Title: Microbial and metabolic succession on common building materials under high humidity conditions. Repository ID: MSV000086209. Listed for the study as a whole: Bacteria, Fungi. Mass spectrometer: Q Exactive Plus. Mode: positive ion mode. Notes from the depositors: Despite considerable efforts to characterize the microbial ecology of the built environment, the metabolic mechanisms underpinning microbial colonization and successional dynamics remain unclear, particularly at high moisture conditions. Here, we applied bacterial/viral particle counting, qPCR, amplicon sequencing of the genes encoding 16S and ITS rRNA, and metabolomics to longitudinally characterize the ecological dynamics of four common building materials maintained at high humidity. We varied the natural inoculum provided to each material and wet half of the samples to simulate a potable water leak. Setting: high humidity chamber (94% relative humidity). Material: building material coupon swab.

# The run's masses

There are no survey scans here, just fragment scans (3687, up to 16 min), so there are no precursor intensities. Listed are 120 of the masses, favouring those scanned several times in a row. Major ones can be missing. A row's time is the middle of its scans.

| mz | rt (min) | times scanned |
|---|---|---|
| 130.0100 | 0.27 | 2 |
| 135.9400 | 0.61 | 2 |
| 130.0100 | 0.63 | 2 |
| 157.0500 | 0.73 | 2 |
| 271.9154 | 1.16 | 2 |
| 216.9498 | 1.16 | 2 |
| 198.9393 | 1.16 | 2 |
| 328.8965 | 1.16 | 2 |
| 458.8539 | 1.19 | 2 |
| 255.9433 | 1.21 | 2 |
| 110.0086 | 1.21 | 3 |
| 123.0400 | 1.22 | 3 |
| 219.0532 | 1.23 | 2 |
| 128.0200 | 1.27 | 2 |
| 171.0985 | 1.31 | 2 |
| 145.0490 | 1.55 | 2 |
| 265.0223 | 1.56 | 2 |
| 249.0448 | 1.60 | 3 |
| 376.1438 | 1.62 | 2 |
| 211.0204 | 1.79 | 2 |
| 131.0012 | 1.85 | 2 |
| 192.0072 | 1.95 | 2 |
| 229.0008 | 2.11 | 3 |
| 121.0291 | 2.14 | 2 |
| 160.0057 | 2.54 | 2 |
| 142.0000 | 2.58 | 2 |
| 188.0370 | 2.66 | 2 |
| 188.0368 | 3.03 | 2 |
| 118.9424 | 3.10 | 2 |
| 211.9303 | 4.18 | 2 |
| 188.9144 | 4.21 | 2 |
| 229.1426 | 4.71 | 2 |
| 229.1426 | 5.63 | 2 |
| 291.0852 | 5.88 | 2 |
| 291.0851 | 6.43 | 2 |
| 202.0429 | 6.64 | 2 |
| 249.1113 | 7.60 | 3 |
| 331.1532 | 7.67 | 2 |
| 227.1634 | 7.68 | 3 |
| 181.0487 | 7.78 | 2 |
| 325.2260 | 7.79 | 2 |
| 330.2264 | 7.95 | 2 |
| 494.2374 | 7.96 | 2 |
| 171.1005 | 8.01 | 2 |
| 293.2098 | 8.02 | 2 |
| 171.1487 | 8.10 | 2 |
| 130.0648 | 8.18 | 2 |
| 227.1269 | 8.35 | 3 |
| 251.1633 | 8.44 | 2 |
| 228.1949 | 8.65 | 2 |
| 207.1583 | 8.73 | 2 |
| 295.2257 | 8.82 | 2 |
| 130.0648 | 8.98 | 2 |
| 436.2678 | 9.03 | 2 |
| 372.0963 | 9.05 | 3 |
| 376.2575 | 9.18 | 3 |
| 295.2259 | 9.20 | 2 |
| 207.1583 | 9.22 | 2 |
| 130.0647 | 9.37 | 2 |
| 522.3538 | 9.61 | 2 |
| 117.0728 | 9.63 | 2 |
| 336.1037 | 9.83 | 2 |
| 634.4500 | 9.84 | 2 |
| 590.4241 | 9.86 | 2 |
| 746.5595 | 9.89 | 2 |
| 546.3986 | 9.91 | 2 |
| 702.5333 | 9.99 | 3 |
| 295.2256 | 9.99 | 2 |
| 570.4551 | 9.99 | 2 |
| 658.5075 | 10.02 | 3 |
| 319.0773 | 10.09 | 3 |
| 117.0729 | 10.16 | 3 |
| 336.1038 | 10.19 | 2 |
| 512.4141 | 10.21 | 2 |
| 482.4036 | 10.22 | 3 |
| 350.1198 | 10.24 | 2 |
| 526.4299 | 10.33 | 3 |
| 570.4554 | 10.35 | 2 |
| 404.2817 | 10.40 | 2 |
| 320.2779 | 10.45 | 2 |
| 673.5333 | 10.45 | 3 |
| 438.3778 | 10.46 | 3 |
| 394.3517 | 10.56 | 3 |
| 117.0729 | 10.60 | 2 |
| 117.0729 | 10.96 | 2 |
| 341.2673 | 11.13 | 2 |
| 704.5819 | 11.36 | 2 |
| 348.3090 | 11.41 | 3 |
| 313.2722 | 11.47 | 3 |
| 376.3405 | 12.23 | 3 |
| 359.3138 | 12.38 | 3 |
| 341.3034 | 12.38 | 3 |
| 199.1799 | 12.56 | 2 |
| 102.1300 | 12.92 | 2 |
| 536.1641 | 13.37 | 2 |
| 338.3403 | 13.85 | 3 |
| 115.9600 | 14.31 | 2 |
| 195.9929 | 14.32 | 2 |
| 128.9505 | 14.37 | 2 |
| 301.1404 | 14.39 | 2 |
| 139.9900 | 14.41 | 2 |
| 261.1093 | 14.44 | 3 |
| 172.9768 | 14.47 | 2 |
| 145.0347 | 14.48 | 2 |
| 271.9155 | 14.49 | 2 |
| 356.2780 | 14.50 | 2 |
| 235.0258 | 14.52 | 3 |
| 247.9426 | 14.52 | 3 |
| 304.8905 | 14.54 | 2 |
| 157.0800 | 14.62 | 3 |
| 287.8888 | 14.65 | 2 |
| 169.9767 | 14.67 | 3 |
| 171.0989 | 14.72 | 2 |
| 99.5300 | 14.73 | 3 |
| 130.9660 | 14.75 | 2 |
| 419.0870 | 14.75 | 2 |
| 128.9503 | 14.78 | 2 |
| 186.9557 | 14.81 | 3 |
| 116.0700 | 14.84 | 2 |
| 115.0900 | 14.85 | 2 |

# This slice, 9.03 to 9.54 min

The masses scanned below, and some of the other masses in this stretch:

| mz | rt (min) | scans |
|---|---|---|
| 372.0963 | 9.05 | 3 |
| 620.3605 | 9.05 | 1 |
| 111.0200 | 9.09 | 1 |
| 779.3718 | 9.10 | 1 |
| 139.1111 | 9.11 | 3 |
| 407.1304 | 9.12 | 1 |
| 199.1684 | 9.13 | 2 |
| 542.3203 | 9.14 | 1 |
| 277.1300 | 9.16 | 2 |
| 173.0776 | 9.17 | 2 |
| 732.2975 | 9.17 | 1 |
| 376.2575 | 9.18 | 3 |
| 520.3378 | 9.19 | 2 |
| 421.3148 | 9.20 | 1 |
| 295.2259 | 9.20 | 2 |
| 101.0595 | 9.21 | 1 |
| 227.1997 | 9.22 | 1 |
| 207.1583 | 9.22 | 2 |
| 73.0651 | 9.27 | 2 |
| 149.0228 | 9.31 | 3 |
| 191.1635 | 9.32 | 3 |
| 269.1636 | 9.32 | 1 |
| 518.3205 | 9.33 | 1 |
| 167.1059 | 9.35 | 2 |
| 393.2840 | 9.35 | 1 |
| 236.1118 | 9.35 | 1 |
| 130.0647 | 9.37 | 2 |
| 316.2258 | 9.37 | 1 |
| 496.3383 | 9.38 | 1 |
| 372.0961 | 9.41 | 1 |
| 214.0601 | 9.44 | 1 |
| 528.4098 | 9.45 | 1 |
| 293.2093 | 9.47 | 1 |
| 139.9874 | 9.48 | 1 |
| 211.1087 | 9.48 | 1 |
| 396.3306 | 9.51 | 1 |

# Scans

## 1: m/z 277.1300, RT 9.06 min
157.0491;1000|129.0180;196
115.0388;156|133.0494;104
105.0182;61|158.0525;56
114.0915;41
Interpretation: Triethyl citrate, CCOC(=O)CC(O)(CC(=O)OCC)C(=O)OCC; C12H20O7, [M+H]+. No standard was run. (p = 0.94). Class: Carboxylic acids and derivatives.
Peaks: m/z 157.0491 C7H9O4+ | m/z 133.0494 C5H9O4+ | m/z 129.0180 C5H5O4+ | m/z 115.0388 C5H7O3+ | m/z 105.0182 C3H5O4+
Structure candidates for C12H20O7 [M+H]+, most likely first: Triethyl citrate, CCOC(=O)CC(O)(CC(=O)OCC)C(=O)OCC 0.94 | other 0.06

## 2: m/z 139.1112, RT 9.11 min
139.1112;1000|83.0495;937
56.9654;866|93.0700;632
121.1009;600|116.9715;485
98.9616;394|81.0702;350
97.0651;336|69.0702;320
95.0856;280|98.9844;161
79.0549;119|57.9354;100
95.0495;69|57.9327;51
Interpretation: The ion is C9H15O+. (p = 1.00).
Peaks: m/z 139.1112 C9H15O+ (precursor) | m/z 121.1009 C9H13+ loss of H2O | m/z 97.0651 C6H9O+ loss of C3H6 | m/z 95.0856 C7H11+ loss of C2H4O | m/z 95.0495 C6H7O+ loss of C3H8 | m/z 93.0700 C7H9+ loss of C2H6O | m/z 83.0495 C5H7O+ loss of C4H8 | m/z 81.0702 C6H9+ loss of C3H6O | m/z 79.0549 C6H7+ loss of C3H8O | m/z 69.0702 C5H9+ loss of C4H6O
Structure candidates for C9H14O [M+H]+, most likely first: 2,4-Nonadienal, CCCCC=CC=CC=O 0.14 | Isophorone, CC1=CC(=O)CC(C)(C)C1 0.10 | CC(C)C1C=CC(=O)CC1 0.04 | other 0.72

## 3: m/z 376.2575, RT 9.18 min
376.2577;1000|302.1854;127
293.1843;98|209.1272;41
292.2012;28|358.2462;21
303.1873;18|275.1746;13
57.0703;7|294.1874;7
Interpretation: The ion is C21H34N3O3+. (p = 0.93). Class: Benzene and substituted derivatives.
Peaks: m/z 376.2577 C21H34N3O3+ (precursor) | m/z 358.2462 C21H32N3O2+ loss of H2O | m/z 302.1854 C17H24N3O2+ loss of C4H10O | m/z 293.1843 C16H25N2O3+ loss of C5H9N | m/z 292.2012 C16H26N3O2+ loss of C5H8O | m/z 275.1746 C16H23N2O2+ | m/z 209.1272 C11H17N2O2+ | m/z 57.0703 C4H9+

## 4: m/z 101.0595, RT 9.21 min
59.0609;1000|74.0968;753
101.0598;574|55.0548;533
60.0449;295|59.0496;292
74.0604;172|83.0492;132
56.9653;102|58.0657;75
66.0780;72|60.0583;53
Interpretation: The ion is C5H9O2+. Much of the strong signal is not assigned to this ion.

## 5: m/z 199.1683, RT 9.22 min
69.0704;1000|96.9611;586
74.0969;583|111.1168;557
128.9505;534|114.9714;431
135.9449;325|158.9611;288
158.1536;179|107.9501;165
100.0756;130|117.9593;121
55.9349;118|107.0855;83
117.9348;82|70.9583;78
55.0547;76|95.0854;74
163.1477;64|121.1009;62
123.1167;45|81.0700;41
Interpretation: The ion is C12H23O2+. This scan alone may not settle the call. Much of the strong signal is not assigned to this ion.

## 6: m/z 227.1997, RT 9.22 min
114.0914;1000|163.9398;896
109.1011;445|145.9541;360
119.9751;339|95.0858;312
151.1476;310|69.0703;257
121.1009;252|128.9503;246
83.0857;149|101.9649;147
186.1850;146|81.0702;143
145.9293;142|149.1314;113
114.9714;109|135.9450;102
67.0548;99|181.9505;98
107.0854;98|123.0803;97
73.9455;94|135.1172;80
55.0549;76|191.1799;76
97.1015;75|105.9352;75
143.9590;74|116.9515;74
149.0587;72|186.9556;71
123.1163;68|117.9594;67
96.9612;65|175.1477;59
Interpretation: Ion formula probably C14H27O2+. Much of the strong signal is not assigned to this ion.

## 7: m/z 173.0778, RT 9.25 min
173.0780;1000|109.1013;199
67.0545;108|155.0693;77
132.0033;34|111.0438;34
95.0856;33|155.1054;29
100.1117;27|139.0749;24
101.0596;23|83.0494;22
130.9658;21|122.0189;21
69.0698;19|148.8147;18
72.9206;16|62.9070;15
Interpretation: Ion formula probably C6H14NaO4+.

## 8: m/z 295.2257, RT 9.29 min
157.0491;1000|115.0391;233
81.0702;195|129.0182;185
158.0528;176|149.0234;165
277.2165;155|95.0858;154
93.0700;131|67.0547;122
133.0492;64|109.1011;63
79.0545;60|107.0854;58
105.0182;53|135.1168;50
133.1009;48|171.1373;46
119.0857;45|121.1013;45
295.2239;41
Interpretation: The ion is C18H31O3+. This scan alone may not settle the call. Much of the strong signal is not assigned to this ion.

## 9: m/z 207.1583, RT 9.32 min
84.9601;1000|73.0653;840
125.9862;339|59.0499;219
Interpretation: Likely formula C10H22O4 ([M+H]+, ion C10H23O4+). Much of the strong signal is not assigned to this ion.

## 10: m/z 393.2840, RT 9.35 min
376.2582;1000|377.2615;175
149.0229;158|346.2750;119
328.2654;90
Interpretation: Ion formula probably C21H37N4O3+. (p = 0.64).
Peaks: m/z 376.2582 C21H34N3O3+ loss of NH3 | m/z 346.2750 C20H34N4O+• | m/z 149.0229 C8H5O3+
Structure candidates for C21H33N3O3 [M+NH4]+, most likely first: CC(C)(C)C(=O)Nc1cc(NC(=O)C(C)(C)C)cc(NC(=O)C(C)(C)C)c1 0.25 | other 0.75

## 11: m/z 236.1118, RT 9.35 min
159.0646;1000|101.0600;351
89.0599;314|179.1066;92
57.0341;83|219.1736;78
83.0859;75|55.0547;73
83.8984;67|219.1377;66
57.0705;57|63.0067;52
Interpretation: Likely triacetin, CC(=O)OCC(COC(C)=O)OC(C)=O (C9H14O6, [M+NH4]+). (p = 0.72). Class: Carboxylic acids and derivatives.
Peaks: m/z 159.0646 C7H11O4+ loss of C2H7NO2 | m/z 101.0600 C5H9O2+ | m/z 89.0599 C4H9O2+ | m/z 83.0859 C6H11+ | m/z 63.0067 CH3O3+ | m/z 57.0705 C4H9+ | m/z 57.0341 C3H5O+ | m/z 55.0547 C4H7+
Structure candidates for C9H14O6 [M+NH4]+, most likely first: triacetin, CC(=O)OCC(COC(C)=O)OC(C)=O 0.72 | 1,1-diacetyloxypropan-2-yl acetate, CC(=O)OC(C)C(OC(C)=O)OC(C)=O 0.06 | other 0.22

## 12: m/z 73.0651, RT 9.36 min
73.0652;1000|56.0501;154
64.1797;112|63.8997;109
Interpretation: The ion is C4H9O+. This scan alone may not settle the call.

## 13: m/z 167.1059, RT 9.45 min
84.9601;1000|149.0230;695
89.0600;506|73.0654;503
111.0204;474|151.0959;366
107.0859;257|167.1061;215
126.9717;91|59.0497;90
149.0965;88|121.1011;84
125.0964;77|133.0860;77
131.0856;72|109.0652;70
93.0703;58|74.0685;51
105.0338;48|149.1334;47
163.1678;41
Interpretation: Ion formula probably C10H15O2+. Much of the strong signal is not assigned to this ion.

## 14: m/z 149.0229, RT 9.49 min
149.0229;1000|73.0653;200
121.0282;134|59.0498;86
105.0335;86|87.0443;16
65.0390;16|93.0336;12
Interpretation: The ion is C8H5O3+. This scan alone may not settle the call.

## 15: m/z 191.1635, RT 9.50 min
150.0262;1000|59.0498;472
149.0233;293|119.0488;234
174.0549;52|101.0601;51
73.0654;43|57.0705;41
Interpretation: Ion formula probably C10H23O3+. Much of the strong signal is not assigned to this ion.

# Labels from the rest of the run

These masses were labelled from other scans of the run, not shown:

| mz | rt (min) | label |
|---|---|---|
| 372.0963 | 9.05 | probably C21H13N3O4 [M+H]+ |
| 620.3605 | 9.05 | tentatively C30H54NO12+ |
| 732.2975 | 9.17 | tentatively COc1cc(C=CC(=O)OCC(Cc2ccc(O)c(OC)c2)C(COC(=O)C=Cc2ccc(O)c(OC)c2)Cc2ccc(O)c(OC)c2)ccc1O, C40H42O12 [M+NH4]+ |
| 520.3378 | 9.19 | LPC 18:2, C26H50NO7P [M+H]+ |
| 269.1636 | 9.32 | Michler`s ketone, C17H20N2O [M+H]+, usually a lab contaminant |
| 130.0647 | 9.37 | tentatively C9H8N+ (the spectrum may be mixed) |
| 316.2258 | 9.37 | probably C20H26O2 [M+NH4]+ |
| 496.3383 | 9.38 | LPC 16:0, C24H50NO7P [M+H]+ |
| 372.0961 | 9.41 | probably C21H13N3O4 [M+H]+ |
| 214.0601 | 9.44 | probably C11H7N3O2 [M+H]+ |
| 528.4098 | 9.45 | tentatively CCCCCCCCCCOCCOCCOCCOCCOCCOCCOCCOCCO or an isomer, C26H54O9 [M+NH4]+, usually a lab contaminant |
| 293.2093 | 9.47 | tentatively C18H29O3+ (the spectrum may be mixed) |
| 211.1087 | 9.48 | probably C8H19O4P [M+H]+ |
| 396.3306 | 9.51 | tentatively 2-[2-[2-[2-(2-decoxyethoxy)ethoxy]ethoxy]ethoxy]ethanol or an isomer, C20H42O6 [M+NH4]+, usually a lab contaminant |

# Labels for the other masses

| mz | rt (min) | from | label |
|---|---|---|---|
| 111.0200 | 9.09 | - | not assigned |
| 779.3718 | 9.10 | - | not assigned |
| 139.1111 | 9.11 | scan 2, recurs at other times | C9H15O+ (perhaps background, or a peak's tail) |
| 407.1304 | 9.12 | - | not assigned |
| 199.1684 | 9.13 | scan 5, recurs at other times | probably C12H23O2+ (the spectrum may be mixed) (perhaps background, or a peak's tail) |
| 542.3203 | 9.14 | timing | probably [M+Na]+ of the molecule that gives 520.3378 (LPC 18:2) |
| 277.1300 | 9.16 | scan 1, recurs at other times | Triethyl citrate, C12H20O7 [M+H]+, usually a lab contaminant (perhaps background, or a peak's tail) |
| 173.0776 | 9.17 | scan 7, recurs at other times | tentatively C6H14NaO4+ (perhaps background, or a peak's tail) |
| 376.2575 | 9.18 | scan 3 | C21H34N3O3+ |
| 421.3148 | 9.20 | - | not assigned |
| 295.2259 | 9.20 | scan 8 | probably C18H31O3+ (the spectrum may be mixed) |
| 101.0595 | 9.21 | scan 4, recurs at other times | probably C5H9O2+ (the spectrum may be mixed) (perhaps background, or a peak's tail) |
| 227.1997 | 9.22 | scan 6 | tentatively C14H27O2+ (the spectrum may be mixed) |
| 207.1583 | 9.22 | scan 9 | probably C10H22O4 [M+H]+ (the spectrum may be mixed) |
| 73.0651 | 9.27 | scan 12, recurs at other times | probably C4H9O+ (perhaps background, or a peak's tail) |
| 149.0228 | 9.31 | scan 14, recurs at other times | probably C8H5O3+ (perhaps background, or a peak's tail) |
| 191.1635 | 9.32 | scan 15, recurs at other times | tentatively C10H23O3+ (the spectrum may be mixed) (perhaps background, or a peak's tail) |
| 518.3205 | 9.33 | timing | probably [M+Na]+ of the molecule that gives 496.3383 (LPC 16:0) |
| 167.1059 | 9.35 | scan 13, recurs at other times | tentatively C10H15O2+ (the spectrum may be mixed) (perhaps background, or a peak's tail) |
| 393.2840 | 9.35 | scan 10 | tentatively C21H37N4O3+ |
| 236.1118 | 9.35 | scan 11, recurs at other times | likely triacetin, C9H14O6 [M+NH4]+ (perhaps background, or a peak's tail) |
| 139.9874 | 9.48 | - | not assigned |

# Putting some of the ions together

- At 9.19 min, 2 masses probably come from one molecule, LPC 18:2 (C26H50NO7P): 520.3378 [M+H]+ and 542.3203 [M+Na]+.
- At 9.38 min, 2 masses probably come from one molecule, LPC 16:0 (C24H50NO7P): 496.3383 [M+H]+ and 518.3205 [M+Na]+.